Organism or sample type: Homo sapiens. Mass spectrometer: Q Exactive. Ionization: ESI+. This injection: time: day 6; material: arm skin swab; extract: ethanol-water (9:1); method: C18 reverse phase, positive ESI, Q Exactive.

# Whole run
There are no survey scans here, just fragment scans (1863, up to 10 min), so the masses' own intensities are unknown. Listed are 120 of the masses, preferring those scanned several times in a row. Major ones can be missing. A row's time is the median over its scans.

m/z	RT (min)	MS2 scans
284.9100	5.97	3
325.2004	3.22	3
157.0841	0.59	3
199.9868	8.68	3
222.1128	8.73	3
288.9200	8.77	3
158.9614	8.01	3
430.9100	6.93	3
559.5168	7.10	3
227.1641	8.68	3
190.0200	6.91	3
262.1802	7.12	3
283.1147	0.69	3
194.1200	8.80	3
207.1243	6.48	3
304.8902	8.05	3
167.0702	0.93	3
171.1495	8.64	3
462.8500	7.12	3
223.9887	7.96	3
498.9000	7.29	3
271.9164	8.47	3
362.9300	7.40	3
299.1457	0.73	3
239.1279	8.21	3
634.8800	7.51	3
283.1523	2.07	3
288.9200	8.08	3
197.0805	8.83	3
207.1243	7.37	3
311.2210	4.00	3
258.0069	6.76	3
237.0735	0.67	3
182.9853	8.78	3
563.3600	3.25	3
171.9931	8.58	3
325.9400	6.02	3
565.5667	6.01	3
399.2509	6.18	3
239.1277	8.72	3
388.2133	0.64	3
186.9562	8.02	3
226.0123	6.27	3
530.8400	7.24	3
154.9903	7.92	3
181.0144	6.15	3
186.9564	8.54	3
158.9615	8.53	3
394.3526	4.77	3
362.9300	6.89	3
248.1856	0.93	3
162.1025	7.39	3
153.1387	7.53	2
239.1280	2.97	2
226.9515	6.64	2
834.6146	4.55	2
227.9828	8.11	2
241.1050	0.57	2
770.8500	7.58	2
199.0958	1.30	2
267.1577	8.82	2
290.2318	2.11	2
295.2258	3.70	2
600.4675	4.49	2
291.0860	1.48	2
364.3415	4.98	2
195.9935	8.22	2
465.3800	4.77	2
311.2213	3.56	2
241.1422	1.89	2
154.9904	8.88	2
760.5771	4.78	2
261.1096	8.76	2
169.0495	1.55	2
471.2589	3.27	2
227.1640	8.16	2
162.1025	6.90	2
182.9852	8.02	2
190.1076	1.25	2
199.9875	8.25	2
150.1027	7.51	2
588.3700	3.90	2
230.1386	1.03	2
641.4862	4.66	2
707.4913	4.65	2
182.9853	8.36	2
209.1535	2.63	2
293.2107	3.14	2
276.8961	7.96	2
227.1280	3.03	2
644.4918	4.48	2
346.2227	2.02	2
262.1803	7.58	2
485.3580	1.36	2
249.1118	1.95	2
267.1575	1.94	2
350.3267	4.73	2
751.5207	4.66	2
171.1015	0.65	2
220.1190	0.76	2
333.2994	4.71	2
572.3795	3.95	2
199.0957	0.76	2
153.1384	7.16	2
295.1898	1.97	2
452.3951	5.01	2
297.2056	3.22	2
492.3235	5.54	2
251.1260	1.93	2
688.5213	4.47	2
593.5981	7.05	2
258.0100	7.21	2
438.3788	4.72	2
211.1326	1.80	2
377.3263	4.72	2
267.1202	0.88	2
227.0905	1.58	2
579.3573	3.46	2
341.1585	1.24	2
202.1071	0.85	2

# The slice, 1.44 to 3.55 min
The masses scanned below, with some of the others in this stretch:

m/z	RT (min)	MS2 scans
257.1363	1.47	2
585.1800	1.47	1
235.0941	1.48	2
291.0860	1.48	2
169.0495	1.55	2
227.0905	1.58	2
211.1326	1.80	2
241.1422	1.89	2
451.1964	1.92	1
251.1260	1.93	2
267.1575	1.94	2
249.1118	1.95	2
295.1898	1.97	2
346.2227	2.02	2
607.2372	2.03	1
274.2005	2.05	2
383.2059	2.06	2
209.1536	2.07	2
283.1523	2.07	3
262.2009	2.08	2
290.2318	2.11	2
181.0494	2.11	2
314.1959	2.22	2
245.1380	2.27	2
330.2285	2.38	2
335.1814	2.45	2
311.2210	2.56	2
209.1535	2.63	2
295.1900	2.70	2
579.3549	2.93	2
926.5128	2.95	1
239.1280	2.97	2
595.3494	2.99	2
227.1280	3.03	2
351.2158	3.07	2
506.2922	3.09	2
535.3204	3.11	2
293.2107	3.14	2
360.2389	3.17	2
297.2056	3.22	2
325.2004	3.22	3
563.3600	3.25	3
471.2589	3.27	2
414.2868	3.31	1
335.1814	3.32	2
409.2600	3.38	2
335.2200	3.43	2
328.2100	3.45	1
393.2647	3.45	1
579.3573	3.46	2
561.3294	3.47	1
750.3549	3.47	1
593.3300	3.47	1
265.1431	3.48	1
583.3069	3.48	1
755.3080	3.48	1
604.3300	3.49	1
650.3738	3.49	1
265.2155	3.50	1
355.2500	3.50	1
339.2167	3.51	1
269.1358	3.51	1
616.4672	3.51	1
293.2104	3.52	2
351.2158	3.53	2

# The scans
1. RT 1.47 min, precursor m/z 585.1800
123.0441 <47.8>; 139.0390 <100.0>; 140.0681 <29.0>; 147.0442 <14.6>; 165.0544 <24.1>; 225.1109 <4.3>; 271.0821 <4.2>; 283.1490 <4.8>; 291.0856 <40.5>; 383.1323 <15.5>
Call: Likely formula C26H32O15 ([M+H]+, ion C26H33O15+). Class: Flavonoids.
Peak assignments: 123.0441 C7H7O2+; 139.0390 C7H7O3+; 147.0442 C9H7O2+; 165.0544 C9H9O3+; 225.1109 C12H17O4+; 271.0821 C12H15O7+; 283.1490 C22H19+; 291.0856 C15H15O6+; 383.1323 C18H23O9+

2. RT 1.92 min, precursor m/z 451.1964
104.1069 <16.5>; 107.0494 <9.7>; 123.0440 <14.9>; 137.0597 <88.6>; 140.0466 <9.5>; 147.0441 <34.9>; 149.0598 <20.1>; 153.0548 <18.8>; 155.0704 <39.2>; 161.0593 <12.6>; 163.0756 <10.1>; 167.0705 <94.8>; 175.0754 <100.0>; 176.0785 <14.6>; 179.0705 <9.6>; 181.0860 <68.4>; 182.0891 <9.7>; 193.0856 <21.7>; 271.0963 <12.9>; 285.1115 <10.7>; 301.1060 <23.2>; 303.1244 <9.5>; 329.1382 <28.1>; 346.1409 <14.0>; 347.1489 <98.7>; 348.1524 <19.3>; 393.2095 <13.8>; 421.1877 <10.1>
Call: Likely formula C23H30O9 ([M+H]+, ion C23H31O9+).
Peak assignments: 107.0494 C7H7O+; 123.0440 C7H7O2+; 137.0597 C8H9O2+; 147.0441 C9H7O2+; 149.0598 C9H9O2+; 153.0548 C8H9O3+; 155.0704 C8H11O3+; 161.0593 C10H9O2+; 163.0756 C10H11O2+; 167.0705 C9H11O3+; 175.0754 C11H11O2+; 179.0705 C10H11O3+; 181.0860 C10H13O3+; 193.0856 C11H13O3+; 271.0963 C16H15O4+; 285.1115 C17H17O4+; 301.1060 C17H17O5+; 303.1244 C17H19O5+; 329.1382 C19H21O5+; 346.1409 C19H22O6+•; 347.1489 C19H23O6+; 421.1877 C22H29O8+ (CH2O lost)

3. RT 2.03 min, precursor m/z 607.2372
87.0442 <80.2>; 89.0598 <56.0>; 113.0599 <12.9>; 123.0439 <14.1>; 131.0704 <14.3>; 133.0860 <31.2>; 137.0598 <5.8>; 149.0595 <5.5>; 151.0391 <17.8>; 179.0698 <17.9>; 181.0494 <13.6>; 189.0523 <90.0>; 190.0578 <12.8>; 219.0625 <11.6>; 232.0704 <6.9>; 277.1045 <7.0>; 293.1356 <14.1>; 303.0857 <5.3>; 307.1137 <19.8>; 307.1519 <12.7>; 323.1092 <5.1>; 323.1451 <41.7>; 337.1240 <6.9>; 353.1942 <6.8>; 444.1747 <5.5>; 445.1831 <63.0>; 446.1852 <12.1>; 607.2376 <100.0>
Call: Likely formula C28H40O13 ([M+Na]+, ion C28H40NaO13+).
Peak assignments: 87.0442 C4H7O2+; 89.0598 C4H9O2+; 113.0599 C6H9O2+; 123.0439 C7H7O2+; 131.0704 C6H11O3+; 133.0860 C6H13O3+; 137.0598 C8H9O2+; 149.0595 C9H9O2+; 151.0391 C8H7O3+; 179.0698 C10H11O3+; 181.0494 C9H9O4+; 189.0523 C9H10NaO3+; 219.0625 C10H12NaO4+; 277.1045 C13H18NaO5+; 293.1356 C14H22NaO5+; 307.1519 C15H24NaO5+; 323.1092 C14H20NaO7+; 337.1240 C15H22NaO7+; 445.1831 C22H30NaO8+; 607.2376 C28H40NaO13+ precursor
Possible structures for C28H40O13 [M+Na]+ (probability): COc1cc(CC(CO)C(COC2OC(CO)C(O)C(O)C2O)Cc2cc(OC)c(O)c(OC)c2)cc(OC)c1O: 0.09; COc1cc(CC(CO)C(CO)Cc2cc(OC)c(OC3OC(CO)C(O)C(O)C3O)c(OC)c2)cc(OC)c1O: 0.08; COCC(Cc1cc(OC)c(O)c(OC)c1)C(COC1OC(CO)C(O)C(O)C1O)Cc1cc(O)c(O)c(OC)c1: 0.04; other: 0.79

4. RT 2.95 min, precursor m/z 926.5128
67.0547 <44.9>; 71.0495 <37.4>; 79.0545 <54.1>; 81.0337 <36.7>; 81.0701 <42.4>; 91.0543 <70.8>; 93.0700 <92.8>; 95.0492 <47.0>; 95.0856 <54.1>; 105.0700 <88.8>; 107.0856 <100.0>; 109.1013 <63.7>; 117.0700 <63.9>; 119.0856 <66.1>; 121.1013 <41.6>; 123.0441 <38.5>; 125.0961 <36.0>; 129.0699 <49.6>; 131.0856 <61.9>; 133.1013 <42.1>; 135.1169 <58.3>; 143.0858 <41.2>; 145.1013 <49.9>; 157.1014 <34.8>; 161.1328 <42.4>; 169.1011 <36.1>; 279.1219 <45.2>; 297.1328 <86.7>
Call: Putatively Nystatin (C47H75NO17, [M+H]+): CC1C=CC=CCCC=CC=CC=CC=CC(OC2OC(C)C(O)C(N)C2O)CC2OC(O)(CC(O)C(O)CCC(O)CC(O)CC(O)CC(=O)OC(C)C(C)C1O)CC(O)C2C(=O)O. Compound class: Organic oxygen compounds / Organooxygen compounds.
Peak assignments: 67.0547 C5H7+; 71.0495 C4H7O+; 79.0545 C6H7+; 81.0337 C5H5O+; 81.0701 C6H9+; 91.0543 C7H7+; 93.0700 C7H9+; 95.0492 C6H7O+; 95.0856 C7H11+; 105.0700 C8H9+; 107.0856 C8H11+; 109.1013 C8H13+; 117.0700 C9H9+; 119.0856 C9H11+; 121.1013 C9H13+; 123.0441 C7H7O2+; 129.0699 C10H9+; 131.0856 C10H11+; 133.1013 C10H13+; 135.1169 C10H15+; 143.0858 C11H11+; 145.1013 C11H13+; 157.1014 C12H13+; 161.1328 C12H17+; 169.1011 C13H13+; 279.1219 C15H19O5+; 297.1328 C15H21O6+

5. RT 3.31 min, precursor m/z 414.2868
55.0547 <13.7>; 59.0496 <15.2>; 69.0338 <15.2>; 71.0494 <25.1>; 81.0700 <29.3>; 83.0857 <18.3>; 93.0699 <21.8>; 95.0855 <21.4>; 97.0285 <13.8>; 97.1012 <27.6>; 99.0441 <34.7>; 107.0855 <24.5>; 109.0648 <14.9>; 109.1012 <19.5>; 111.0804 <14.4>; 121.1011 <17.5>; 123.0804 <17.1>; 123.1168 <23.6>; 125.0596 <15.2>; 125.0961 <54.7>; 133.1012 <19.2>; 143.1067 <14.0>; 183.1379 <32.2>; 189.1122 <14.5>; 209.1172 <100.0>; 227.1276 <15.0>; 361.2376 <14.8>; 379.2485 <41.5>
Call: Likely formula C22H36O6 ([M+NH4]+, ion C22H40NO6+).
Peak assignments: 55.0547 C4H7+; 59.0496 C3H7O+; 69.0338 C4H5O+; 71.0494 C4H7O+; 81.0700 C6H9+; 83.0857 C6H11+; 93.0699 C7H9+; 95.0855 C7H11+; 97.0285 C5H5O2+; 97.1012 C7H13+; 99.0441 C5H7O2+; 107.0855 C8H11+; 109.0648 C7H9O+; 109.1012 C8H13+; 111.0804 C7H11O+; 121.1011 C9H13+; 123.1168 C9H15+; 125.0596 C7H9O2+; 125.0961 C8H13O+; 133.1012 C10H13+; 143.1067 C8H15O2+; 183.1379 C11H19O2+; 189.1122 C9H17O4+; 209.1172 C12H17O3+; 227.1276 C12H19O4+; 361.2376 C22H33O4+ (2 H2O + NH3 lost); 379.2485 C22H35O5+ (H2O + NH3 lost)

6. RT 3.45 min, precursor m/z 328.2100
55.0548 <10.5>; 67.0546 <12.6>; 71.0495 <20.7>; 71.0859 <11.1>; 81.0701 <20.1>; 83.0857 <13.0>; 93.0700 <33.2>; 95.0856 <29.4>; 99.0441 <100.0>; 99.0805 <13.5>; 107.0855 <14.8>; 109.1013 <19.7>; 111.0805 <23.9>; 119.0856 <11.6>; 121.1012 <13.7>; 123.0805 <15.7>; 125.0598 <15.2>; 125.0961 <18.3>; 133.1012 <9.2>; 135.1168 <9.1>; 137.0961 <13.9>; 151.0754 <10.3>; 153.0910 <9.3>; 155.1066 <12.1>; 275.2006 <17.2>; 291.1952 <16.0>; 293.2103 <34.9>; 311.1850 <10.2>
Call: Best ion formula, uncertain: C17H30NO5+. A better scan would help confirm this.
Peak assignments: 55.0548 C4H7+; 67.0546 C5H7+; 71.0495 C4H7O+; 71.0859 C5H11+; 81.0701 C6H9+; 83.0857 C6H11+; 93.0700 C7H9+; 95.0856 C7H11+; 99.0441 C5H7O2+; 99.0805 C6H11O+; 107.0855 C8H11+; 109.1013 C8H13+; 111.0805 C7H11O+; 119.0856 C9H11+; 121.1012 C9H13+; 125.0598 C7H9O2+; 125.0961 C8H13O+; 133.1012 C10H13+; 135.1168 C10H15+; 137.0961 C9H13O+; 151.0754 C9H11O2+; 153.0910 C9H13O2+; 155.1066 C9H15O2+; 311.1850 C17H27O5+ (NH3 lost)

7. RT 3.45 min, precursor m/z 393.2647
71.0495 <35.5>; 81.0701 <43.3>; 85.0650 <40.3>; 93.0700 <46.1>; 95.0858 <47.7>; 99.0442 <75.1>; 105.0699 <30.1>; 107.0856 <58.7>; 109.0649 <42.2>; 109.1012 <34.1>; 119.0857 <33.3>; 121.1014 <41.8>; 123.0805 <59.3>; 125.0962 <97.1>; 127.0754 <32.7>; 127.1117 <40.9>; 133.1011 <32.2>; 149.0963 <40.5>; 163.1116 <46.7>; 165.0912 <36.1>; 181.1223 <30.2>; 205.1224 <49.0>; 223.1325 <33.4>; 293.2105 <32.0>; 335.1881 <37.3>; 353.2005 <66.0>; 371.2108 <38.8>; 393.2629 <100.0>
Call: Best ion formula, uncertain: C23H37O5+.
Peak assignments: 71.0495 C4H7O+; 81.0701 C6H9+; 85.0650 C5H9O+; 93.0700 C7H9+; 95.0858 C7H11+; 99.0442 C5H7O2+; 105.0699 C8H9+; 107.0856 C8H11+; 109.0649 C7H9O+; 109.1012 C8H13+; 119.0857 C9H11+; 121.1014 C9H13+; 125.0962 C8H13O+; 127.0754 C7H11O2+; 127.1117 C8H15O+; 133.1011 C10H13+; 149.0963 C10H13O+; 163.1116 C11H15O+; 165.0912 C10H13O2+; 181.1223 C11H17O2+; 205.1224 C13H17O2+; 223.1325 C13H19O3+; 293.2105 C18H29O3+; 393.2629 C23H37O5+ precursor

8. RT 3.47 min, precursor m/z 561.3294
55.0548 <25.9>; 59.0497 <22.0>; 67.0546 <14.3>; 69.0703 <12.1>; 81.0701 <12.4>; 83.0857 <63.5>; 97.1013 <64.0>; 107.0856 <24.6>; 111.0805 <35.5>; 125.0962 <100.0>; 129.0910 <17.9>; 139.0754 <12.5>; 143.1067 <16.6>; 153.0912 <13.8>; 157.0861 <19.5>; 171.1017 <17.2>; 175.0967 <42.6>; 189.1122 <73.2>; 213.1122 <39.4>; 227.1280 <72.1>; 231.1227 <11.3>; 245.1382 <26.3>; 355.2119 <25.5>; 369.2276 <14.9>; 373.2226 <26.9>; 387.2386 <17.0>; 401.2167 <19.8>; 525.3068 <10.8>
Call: Best ion formula, uncertain: C28H49O11+.
Peak assignments: 55.0548 C4H7+; 59.0497 C3H7O+; 67.0546 C5H7+; 69.0703 C5H9+; 81.0701 C6H9+; 83.0857 C6H11+; 97.1013 C7H13+; 107.0856 C8H11+; 111.0805 C7H11O+; 125.0962 C8H13O+; 129.0910 C7H13O2+; 139.0754 C8H11O2+; 143.1067 C8H15O2+; 153.0912 C9H13O2+; 157.0861 C8H13O3+; 171.1017 C9H15O3+; 175.0967 C8H15O4+; 189.1122 C9H17O4+; 213.1122 C11H17O4+; 227.1280 C12H19O4+; 231.1227 C11H19O5+; 245.1382 C12H21O5+; 355.2119 C19H31O6+; 369.2276 C20H33O6+; 373.2226 C19H33O7+; 387.2386 C20H35O7+; 401.2167 C20H33O8+; 525.3068 C28H45O9+ (2 H2O lost)

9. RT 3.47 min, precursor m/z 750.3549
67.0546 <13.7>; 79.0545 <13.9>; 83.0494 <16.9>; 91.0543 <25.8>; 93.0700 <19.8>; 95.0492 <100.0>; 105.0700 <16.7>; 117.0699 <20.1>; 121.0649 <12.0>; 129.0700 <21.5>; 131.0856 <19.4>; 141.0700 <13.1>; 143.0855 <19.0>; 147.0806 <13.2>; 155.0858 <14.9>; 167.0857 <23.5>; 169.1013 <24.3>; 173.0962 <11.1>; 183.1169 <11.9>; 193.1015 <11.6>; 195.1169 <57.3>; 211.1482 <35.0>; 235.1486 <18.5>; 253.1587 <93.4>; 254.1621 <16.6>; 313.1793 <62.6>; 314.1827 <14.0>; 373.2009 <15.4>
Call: Likely formula C34H52O17 ([M+NH4]+, ion C34H56NO17+).
Peak assignments: 67.0546 C5H7+; 79.0545 C6H7+; 83.0494 C5H7O+; 91.0543 C7H7+; 93.0700 C7H9+; 95.0492 C6H7O+; 105.0700 C8H9+; 117.0699 C9H9+; 121.0649 C8H9O+; 129.0700 C10H9+; 131.0856 C10H11+; 141.0700 C11H9+; 143.0855 C11H11+; 147.0806 C10H11O+; 155.0858 C12H11+; 167.0857 C13H11+; 169.1013 C13H13+; 173.0962 C12H13O+; 183.1169 C14H15+; 193.1015 C15H13+; 195.1169 C15H15+; 211.1482 C16H19+; 235.1486 C18H19+; 253.1587 C18H21O+; 313.1793 C20H25O3+; 373.2009 C22H29O5+

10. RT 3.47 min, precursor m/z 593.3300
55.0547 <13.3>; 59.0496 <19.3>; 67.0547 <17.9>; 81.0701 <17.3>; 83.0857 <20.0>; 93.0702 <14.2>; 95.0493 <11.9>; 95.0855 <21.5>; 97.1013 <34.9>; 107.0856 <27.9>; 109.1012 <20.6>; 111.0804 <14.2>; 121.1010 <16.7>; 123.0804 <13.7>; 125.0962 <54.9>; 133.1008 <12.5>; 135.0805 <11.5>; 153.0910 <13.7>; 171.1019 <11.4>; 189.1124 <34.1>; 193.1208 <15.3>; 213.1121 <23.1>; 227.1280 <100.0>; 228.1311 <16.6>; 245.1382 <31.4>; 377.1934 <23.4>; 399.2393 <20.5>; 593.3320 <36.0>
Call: Likely formula C30H50O10 ([M+Na]+, ion C30H50NaO10+). Another ion of the same compound would help confirm this.
Peak assignments: 55.0547 C4H7+; 59.0496 C3H7O+; 67.0547 C5H7+; 81.0701 C6H9+; 83.0857 C6H11+; 93.0702 C7H9+; 95.0493 C6H7O+; 95.0855 C7H11+; 97.1013 C7H13+; 107.0856 C8H11+; 109.1012 C8H13+; 111.0804 C7H11O+; 121.1010 C9H13+; 125.0962 C8H13O+; 133.1008 C10H13+; 135.0805 C9H11O+; 153.0910 C9H13O2+; 171.1019 C9H15O3+; 189.1124 C9H17O4+; 193.1208 C10H18NaO2+; 213.1121 C11H17O4+; 227.1280 C12H19O4+; 245.1382 C12H21O5+; 377.1934 C19H30NaO6+; 399.2393 C21H35O7+; 593.3320 C30H50NaO10+ precursor

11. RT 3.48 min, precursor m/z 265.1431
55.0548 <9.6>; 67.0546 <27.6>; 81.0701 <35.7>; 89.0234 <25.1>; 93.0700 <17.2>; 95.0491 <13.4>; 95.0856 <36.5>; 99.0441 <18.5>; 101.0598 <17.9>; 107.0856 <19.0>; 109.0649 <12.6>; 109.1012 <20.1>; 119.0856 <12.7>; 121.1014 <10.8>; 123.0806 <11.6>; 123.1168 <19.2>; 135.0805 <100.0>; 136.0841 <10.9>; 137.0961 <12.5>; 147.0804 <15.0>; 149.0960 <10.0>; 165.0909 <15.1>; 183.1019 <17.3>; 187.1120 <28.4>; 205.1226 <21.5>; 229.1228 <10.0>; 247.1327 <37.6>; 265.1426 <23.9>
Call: Best ion formula, uncertain: C13H22NaO4+.
Peak assignments: 55.0548 C4H7+; 67.0546 C5H7+; 81.0701 C6H9+; 89.0234 C3H5O3+; 93.0700 C7H9+; 95.0491 C6H7O+; 95.0856 C7H11+; 99.0441 C5H7O2+; 101.0598 C5H9O2+; 107.0856 C8H11+; 109.0649 C7H9O+; 109.1012 C8H13+; 119.0856 C9H11+; 121.1014 C9H13+; 123.1168 C9H15+; 135.0805 C9H11O+; 137.0961 C9H13O+; 147.0804 C10H11O+; 149.0960 C10H13O+; 165.0909 C10H13O2+; 183.1019 C10H15O3+ (C3H7NaO lost); 187.1120 C13H15O+; 205.1226 C13H17O2+; 265.1426 C13H22NaO4+ precursor

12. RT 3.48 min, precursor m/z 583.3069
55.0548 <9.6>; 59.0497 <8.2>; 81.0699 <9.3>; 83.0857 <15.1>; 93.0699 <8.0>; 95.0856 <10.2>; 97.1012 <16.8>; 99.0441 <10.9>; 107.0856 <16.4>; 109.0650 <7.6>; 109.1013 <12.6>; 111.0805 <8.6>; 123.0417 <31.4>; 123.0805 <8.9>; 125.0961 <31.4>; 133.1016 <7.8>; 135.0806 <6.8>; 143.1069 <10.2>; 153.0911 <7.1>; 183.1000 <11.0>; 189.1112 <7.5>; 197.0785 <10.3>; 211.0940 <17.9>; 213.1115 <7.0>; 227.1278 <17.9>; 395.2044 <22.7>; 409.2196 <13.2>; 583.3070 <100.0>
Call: Best ion formula, uncertain: C28H48NaO11+.
Peak assignments: 55.0548 C4H7+; 59.0497 C3H7O+; 81.0699 C6H9+; 83.0857 C6H11+; 93.0699 C7H9+; 95.0856 C7H11+; 97.1012 C7H13+; 99.0441 C5H7O2+; 107.0856 C8H11+; 109.0650 C7H9O+; 109.1013 C8H13+; 111.0805 C7H11O+; 123.0417 C5H8NaO2+; 125.0961 C8H13O+; 133.1016 C10H13+; 135.0806 C9H11O+; 143.1069 C8H15O2+; 153.0911 C9H13O2+; 183.1000 C8H16NaO3+; 189.1112 C9H17O4+; 197.0785 C8H14NaO4+; 211.0940 C9H16NaO4+; 213.1115 C11H17O4+; 227.1278 C12H19O4+; 583.3070 C28H48NaO11+ precursor

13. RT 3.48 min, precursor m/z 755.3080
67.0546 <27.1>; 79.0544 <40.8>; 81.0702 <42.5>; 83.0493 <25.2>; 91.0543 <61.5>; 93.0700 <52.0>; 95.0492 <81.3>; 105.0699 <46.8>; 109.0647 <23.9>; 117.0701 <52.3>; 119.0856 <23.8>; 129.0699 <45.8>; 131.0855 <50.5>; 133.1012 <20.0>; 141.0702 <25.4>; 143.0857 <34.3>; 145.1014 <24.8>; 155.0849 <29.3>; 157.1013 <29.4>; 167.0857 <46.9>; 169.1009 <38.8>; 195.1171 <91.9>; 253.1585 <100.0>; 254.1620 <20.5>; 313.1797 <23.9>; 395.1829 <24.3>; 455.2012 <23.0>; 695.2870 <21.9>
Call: Elutes with scan 9, and together they fit one molecule, C34H52O17, as [M+NH4]+ there and [M+Na]+ here. So this ion is probably C34H52NaO17+.
Peak assignments: 67.0546 C5H7+; 79.0544 C6H7+; 81.0702 C6H9+; 83.0493 C5H7O+; 91.0543 C7H7+; 93.0700 C7H9+; 95.0492 C6H7O+; 105.0699 C8H9+; 109.0647 C7H9O+; 117.0701 C9H9+; 119.0856 C9H11+; 129.0699 C10H9+; 131.0855 C10H11+; 133.1012 C10H13+; 141.0702 C11H9+; 143.0857 C11H11+; 145.1014 C11H13+; 155.0849 C12H11+; 157.1013 C12H13+; 167.0857 C13H11+; 169.1009 C13H13+; 195.1171 C15H15+; 253.1585 C18H21O+; 313.1797 C20H25O3+; 455.2012 C24H32NaO7+; 695.2870 C32H48NaO15+ (C2H4O2 lost)

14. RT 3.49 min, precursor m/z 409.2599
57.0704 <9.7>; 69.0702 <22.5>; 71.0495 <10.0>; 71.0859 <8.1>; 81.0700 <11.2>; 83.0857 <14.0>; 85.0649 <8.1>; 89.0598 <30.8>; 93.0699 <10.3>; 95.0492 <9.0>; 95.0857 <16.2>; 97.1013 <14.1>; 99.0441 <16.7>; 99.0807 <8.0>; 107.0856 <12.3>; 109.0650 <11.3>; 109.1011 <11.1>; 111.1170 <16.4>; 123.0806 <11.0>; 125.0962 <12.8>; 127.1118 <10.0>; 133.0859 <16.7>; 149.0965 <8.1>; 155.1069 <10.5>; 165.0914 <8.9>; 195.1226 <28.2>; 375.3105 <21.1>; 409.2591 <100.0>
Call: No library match. Formula candidates: C23H37O6+, score 0.30. Low-mass fragments fit 149.0965 C10H13O+, 111.1170 C8H15+, 109.1011 C8H13+, 107.0856 C8H11+, 97.1013 C7H13+, 95.0857 C7H11+, 93.0699 C7H9+, 89.0598 C4H9O2+, 83.0857 C6H11+, 81.0700 C6H9+, 71.0859 C5H11+, 71.0495 C4H7O+, 69.0702 C5H9+, 57.0704 C4H9+.

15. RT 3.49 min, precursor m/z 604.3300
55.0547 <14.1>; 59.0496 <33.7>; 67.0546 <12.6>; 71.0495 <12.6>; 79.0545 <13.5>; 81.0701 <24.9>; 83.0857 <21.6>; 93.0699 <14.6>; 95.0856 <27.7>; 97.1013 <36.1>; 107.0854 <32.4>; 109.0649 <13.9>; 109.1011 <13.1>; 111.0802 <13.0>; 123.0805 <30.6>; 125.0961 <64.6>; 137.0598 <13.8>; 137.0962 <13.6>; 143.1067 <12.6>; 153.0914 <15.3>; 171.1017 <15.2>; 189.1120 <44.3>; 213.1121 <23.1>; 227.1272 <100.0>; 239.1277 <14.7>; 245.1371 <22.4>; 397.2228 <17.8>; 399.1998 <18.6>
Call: Likely formula C29H46O12 ([M+NH4]+, ion C29H50NO12+). A better scan would help confirm this.
Peak assignments: 55.0547 C4H7+; 59.0496 C3H7O+; 67.0546 C5H7+; 71.0495 C4H7O+; 79.0545 C6H7+; 81.0701 C6H9+; 83.0857 C6H11+; 93.0699 C7H9+; 95.0856 C7H11+; 97.1013 C7H13+; 107.0854 C8H11+; 109.0649 C7H9O+; 109.1011 C8H13+; 111.0802 C7H11O+; 125.0961 C8H13O+; 137.0598 C8H9O2+; 137.0962 C9H13O+; 143.1067 C8H15O2+; 153.0914 C9H13O2+; 171.1017 C9H15O3+; 189.1120 C9H17O4+; 213.1121 C11H17O4+; 227.1272 C12H19O4+; 239.1277 C13H19O4+; 245.1371 C12H21O5+; 397.2228 C21H33O7+; 399.1998 C20H31O8+

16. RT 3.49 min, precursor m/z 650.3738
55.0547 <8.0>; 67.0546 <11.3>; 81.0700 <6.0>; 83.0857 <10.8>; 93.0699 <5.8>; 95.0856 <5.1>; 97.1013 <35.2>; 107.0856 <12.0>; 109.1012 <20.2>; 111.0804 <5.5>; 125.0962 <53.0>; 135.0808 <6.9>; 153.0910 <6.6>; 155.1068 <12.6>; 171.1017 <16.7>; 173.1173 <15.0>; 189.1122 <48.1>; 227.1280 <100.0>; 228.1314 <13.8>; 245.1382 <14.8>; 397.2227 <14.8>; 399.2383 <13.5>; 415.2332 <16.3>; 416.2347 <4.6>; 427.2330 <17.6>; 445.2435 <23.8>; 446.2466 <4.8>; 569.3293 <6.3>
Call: Best ion formula, uncertain: C31H56NO13+.
Peak assignments: 55.0547 C4H7+; 67.0546 C5H7+; 81.0700 C6H9+; 83.0857 C6H11+; 93.0699 C7H9+; 95.0856 C7H11+; 97.1013 C7H13+; 107.0856 C8H11+; 109.1012 C8H13+; 111.0804 C7H11O+; 125.0962 C8H13O+; 135.0808 C9H11O+; 153.0910 C9H13O2+; 155.1068 C9H15O2+; 171.1017 C9H15O3+; 173.1173 C9H17O3+; 189.1122 C9H17O4+; 227.1280 C12H19O4+; 245.1382 C12H21O5+; 397.2227 C21H33O7+; 399.2383 C21H35O7+; 415.2332 C21H35O8+; 427.2330 C22H35O8+; 445.2435 C22H37O9+; 569.3293 C30H49O10+

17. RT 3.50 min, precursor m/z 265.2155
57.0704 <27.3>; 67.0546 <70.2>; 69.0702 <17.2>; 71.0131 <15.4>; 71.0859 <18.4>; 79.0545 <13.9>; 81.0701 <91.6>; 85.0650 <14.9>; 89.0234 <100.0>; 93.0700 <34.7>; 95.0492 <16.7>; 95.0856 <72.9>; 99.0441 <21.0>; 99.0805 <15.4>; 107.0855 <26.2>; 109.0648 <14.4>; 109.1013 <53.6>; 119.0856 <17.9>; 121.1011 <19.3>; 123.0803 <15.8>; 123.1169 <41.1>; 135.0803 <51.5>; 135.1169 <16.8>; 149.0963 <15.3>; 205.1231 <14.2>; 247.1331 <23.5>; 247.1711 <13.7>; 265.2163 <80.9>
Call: Ion formula C17H29O2+; adduct and structure open.
Peak assignments: 57.0704 C4H9+; 67.0546 C5H7+; 69.0702 C5H9+; 71.0131 C3H3O2+; 71.0859 C5H11+; 79.0545 C6H7+; 81.0701 C6H9+; 85.0650 C5H9O+; 93.0700 C7H9+; 95.0492 C6H7O+; 95.0856 C7H11+; 99.0441 C5H7O2+; 99.0805 C6H11O+; 107.0855 C8H11+; 109.0648 C7H9O+; 109.1013 C8H13+; 119.0856 C9H11+; 121.1011 C9H13+; 123.1169 C9H15+; 135.0803 C9H11O+; 135.1169 C10H15+; 149.0963 C10H13O+; 265.2163 C17H29O2+ precursor

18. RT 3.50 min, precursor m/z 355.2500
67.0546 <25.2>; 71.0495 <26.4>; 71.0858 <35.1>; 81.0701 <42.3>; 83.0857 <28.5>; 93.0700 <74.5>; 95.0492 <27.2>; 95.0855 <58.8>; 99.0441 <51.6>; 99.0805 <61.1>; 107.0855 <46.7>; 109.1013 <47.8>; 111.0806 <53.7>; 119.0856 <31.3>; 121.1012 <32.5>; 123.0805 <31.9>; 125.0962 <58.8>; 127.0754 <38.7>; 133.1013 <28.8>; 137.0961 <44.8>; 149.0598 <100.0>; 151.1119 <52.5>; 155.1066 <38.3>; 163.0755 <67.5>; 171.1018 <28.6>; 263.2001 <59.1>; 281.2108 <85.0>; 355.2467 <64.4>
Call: Best ion formula, uncertain: C20H35O5+. A better scan would help confirm this.
Peak assignments: 67.0546 C5H7+; 71.0495 C4H7O+; 71.0858 C5H11+; 81.0701 C6H9+; 83.0857 C6H11+; 93.0700 C7H9+; 95.0492 C6H7O+; 95.0855 C7H11+; 99.0441 C5H7O2+; 99.0805 C6H11O+; 107.0855 C8H11+; 109.1013 C8H13+; 111.0806 C7H11O+; 119.0856 C9H11+; 121.1012 C9H13+; 125.0962 C8H13O+; 127.0754 C7H11O2+; 133.1013 C10H13+; 137.0961 C9H13O+; 149.0598 C9H9O2+; 151.1119 C10H15O+; 155.1066 C9H15O2+; 163.0755 C10H11O2+; 171.1018 C9H15O3+; 263.2001 C17H27O2+ (C3H8O3 lost); 281.2108 C17H29O3+ (C3H6O2 lost); 355.2467 C20H35O5+ precursor

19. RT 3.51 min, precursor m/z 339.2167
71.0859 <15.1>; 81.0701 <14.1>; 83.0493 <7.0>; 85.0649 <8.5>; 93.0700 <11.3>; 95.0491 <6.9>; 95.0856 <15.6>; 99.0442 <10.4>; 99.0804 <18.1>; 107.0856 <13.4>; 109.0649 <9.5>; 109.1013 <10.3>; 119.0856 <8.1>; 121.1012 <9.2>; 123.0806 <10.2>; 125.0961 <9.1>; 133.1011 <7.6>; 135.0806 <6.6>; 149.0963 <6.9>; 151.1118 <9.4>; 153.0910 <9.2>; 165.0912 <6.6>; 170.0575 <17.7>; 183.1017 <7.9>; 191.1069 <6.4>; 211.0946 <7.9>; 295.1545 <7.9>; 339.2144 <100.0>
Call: Ion formula C19H31O5+; adduct and structure open. A better scan would help confirm this.
Peak assignments: 71.0859 C5H11+; 81.0701 C6H9+; 83.0493 C5H7O+; 85.0649 C5H9O+; 93.0700 C7H9+; 95.0491 C6H7O+; 95.0856 C7H11+; 99.0442 C5H7O2+; 99.0804 C6H11O+; 107.0856 C8H11+; 109.0649 C7H9O+; 109.1013 C8H13+; 119.0856 C9H11+; 121.1012 C9H13+; 125.0961 C8H13O+; 133.1011 C10H13+; 135.0806 C9H11O+; 149.0963 C10H13O+; 151.1118 C10H15O+; 153.0910 C9H13O2+; 165.0912 C10H13O2+; 170.0575 C8H10O4+•; 183.1017 C10H15O3+; 191.1069 C12H15O2+; 295.1545 C16H23O5+ (C3H8 lost); 339.2144 C19H31O5+ precursor

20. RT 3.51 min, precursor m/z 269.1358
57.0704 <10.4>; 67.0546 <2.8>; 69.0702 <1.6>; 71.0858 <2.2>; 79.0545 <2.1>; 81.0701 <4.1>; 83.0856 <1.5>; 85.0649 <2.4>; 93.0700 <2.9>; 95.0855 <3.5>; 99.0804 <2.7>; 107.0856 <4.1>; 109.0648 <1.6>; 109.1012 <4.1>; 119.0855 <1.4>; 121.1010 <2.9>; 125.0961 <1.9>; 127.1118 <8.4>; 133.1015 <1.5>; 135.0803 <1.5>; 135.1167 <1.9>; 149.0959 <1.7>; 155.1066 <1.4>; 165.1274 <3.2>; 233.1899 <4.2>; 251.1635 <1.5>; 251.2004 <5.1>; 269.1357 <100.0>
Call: Best ion formula, uncertain: C12H22NaO5+.
Peak assignments: 57.0704 C4H9+; 67.0546 C5H7+; 69.0702 C5H9+; 71.0858 C5H11+; 79.0545 C6H7+; 81.0701 C6H9+; 83.0856 C6H11+; 85.0649 C5H9O+; 93.0700 C7H9+; 95.0855 C7H11+; 99.0804 C6H11O+; 107.0856 C8H11+; 109.0648 C7H9O+; 109.1012 C8H13+; 119.0855 C9H11+; 121.1010 C9H13+; 125.0961 C8H13O+; 127.1118 C8H15O+; 133.1015 C10H13+; 135.0803 C9H11O+; 135.1167 C10H15+; 149.0959 C10H13O+; 155.1066 C9H15O2+; 165.1274 C11H17O+; 269.1357 C12H22NaO5+ precursor

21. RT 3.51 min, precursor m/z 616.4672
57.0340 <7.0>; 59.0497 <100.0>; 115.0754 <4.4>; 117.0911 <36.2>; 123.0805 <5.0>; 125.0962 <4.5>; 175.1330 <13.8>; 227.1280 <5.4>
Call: [M+NH4]+ of C30H62O11, probably PPG (10), CC(O)COC(C)COC(C)COC(C)COC(C)COC(C)COC(C)COC(C)COC(C)COC(C)CO. Class: Organooxygen compounds.
Peak assignments: 57.0340 C3H5O+; 59.0497 C3H7O+; 115.0754 C6H11O2+; 117.0911 C6H13O2+; 125.0962 C8H13O+; 175.1330 C9H19O3+; 227.1280 C12H19O4+
Possible structures for C30H62O11 [M+NH4]+ (probability): PPG (10), CC(O)COC(C)COC(C)COC(C)COC(C)COC(C)COC(C)COC(C)COC(C)COC(C)CO: 0.79; CC(O)COC(C)COC(C)COC(C)COC(C)COCC(C)OCC(C)OCC(C)OCC(C)OCC(C)O: 0.06; other: 0.15

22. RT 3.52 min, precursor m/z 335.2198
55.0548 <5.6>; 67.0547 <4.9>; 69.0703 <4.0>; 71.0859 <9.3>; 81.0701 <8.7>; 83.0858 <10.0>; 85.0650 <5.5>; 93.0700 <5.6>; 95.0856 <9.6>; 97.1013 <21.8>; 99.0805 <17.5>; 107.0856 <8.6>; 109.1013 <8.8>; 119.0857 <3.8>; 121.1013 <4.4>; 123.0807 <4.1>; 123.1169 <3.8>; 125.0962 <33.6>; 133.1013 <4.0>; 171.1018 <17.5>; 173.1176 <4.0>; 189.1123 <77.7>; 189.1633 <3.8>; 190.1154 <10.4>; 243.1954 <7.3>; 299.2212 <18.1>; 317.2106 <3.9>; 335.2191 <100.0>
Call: Best ion formula, uncertain: C18H32NaO4+. This spectrum alone may not be enough to confirm it.
Peak assignments: 55.0548 C4H7+; 67.0547 C5H7+; 69.0703 C5H9+; 71.0859 C5H11+; 81.0701 C6H9+; 83.0858 C6H11+; 85.0650 C5H9O+; 93.0700 C7H9+; 95.0856 C7H11+; 97.1013 C7H13+; 99.0805 C6H11O+; 107.0856 C8H11+; 109.1013 C8H13+; 119.0857 C9H11+; 121.1013 C9H13+; 123.1169 C9H15+; 125.0962 C8H13O+; 133.1013 C10H13+; 171.1018 C9H15O3+; 173.1176 C9H17O3+; 189.1123 C9H17O4+; 189.1633 C14H21+; 243.1954 C14H27O3+ (C4H5NaO lost); 317.2106 C18H30NaO3+ (H2O lost); 335.2191 C18H32NaO4+ precursor

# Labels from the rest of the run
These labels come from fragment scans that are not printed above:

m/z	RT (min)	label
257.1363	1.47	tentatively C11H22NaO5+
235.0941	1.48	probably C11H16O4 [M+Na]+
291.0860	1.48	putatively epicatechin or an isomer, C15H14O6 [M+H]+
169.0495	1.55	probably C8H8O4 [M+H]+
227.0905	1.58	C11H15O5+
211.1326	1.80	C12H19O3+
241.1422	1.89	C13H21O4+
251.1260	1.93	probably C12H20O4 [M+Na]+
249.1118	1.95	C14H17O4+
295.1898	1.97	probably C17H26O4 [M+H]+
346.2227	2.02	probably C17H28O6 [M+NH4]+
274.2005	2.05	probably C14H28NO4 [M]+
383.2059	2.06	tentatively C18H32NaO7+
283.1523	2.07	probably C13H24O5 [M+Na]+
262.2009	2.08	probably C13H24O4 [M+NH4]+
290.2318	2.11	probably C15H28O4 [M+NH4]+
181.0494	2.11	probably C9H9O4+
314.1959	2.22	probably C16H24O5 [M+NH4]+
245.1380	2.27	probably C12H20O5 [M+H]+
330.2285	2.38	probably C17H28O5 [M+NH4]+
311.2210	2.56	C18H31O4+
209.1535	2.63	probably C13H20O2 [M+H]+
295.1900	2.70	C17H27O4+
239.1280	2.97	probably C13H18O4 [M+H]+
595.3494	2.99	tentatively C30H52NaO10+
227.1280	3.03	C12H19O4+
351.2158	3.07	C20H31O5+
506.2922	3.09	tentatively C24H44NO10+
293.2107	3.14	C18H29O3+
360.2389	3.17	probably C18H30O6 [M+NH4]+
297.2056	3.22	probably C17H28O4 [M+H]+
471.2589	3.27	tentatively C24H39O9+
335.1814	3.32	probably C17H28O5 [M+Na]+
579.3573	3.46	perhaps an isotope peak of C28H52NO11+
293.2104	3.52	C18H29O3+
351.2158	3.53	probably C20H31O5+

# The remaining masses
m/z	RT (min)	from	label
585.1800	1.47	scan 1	probably C26H32O15 [M+H]+
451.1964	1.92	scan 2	probably C23H30O9 [M+H]+
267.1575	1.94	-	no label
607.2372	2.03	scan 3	probably C28H40O13 [M+Na]+
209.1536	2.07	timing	probably [M+H-2H2O]+ of the molecule that gives 262.2009 (C13H24O4)
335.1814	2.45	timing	probably [M+Na]+ of the molecule that gives 330.2285 (C17H28O5)
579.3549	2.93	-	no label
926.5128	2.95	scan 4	putatively Nystatin, C47H75NO17 [M+H]+
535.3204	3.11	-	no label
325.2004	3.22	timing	probably [M+H-H2O]+ of the molecule that gives 360.2389 (C18H30O6)
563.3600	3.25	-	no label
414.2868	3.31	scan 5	probably C22H36O6 [M+NH4]+
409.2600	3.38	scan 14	no label
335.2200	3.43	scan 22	tentatively C18H32NaO4+
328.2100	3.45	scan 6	tentatively C17H30NO5+
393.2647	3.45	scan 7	tentatively C23H37O5+
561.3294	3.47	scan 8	tentatively C28H49O11+
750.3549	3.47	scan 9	probably C34H52O17 [M+NH4]+
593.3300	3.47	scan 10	probably C30H50O10 [M+Na]+
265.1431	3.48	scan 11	tentatively C13H22NaO4+
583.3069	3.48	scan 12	tentatively C28H48NaO11+
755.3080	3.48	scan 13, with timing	probably [M+Na]+ of the molecule that gives 750.3549 (C34H52O17)
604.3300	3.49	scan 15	probably C29H46O12 [M+NH4]+
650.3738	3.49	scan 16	tentatively C31H56NO13+
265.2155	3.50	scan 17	C17H29O2+
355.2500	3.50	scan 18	tentatively C20H35O5+
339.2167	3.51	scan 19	probably C19H31O5+
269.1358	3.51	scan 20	tentatively C12H22NaO5+
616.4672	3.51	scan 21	likely PPG (10), C30H62O11 [M+NH4]+, usually a lab contaminant

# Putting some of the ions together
- At 2.08 min, 2 masses probably come from one molecule, C13H24O4: 262.2009 [M+NH4]+ and 209.1536 [M+H-2H2O]+.
- At 2.38 min, 2 masses probably come from one molecule, C17H28O5: 330.2285 [M+NH4]+ and 335.1814 [M+Na]+.
- At 3.17 min, 2 masses probably come from one molecule, C18H30O6: 360.2389 [M+NH4]+ and 325.2004 [M+H-H2O]+.
- At 3.47 min, 2 masses probably come from one molecule, C34H52O17: 750.3549 [M+NH4]+ and 755.3080 [M+Na]+.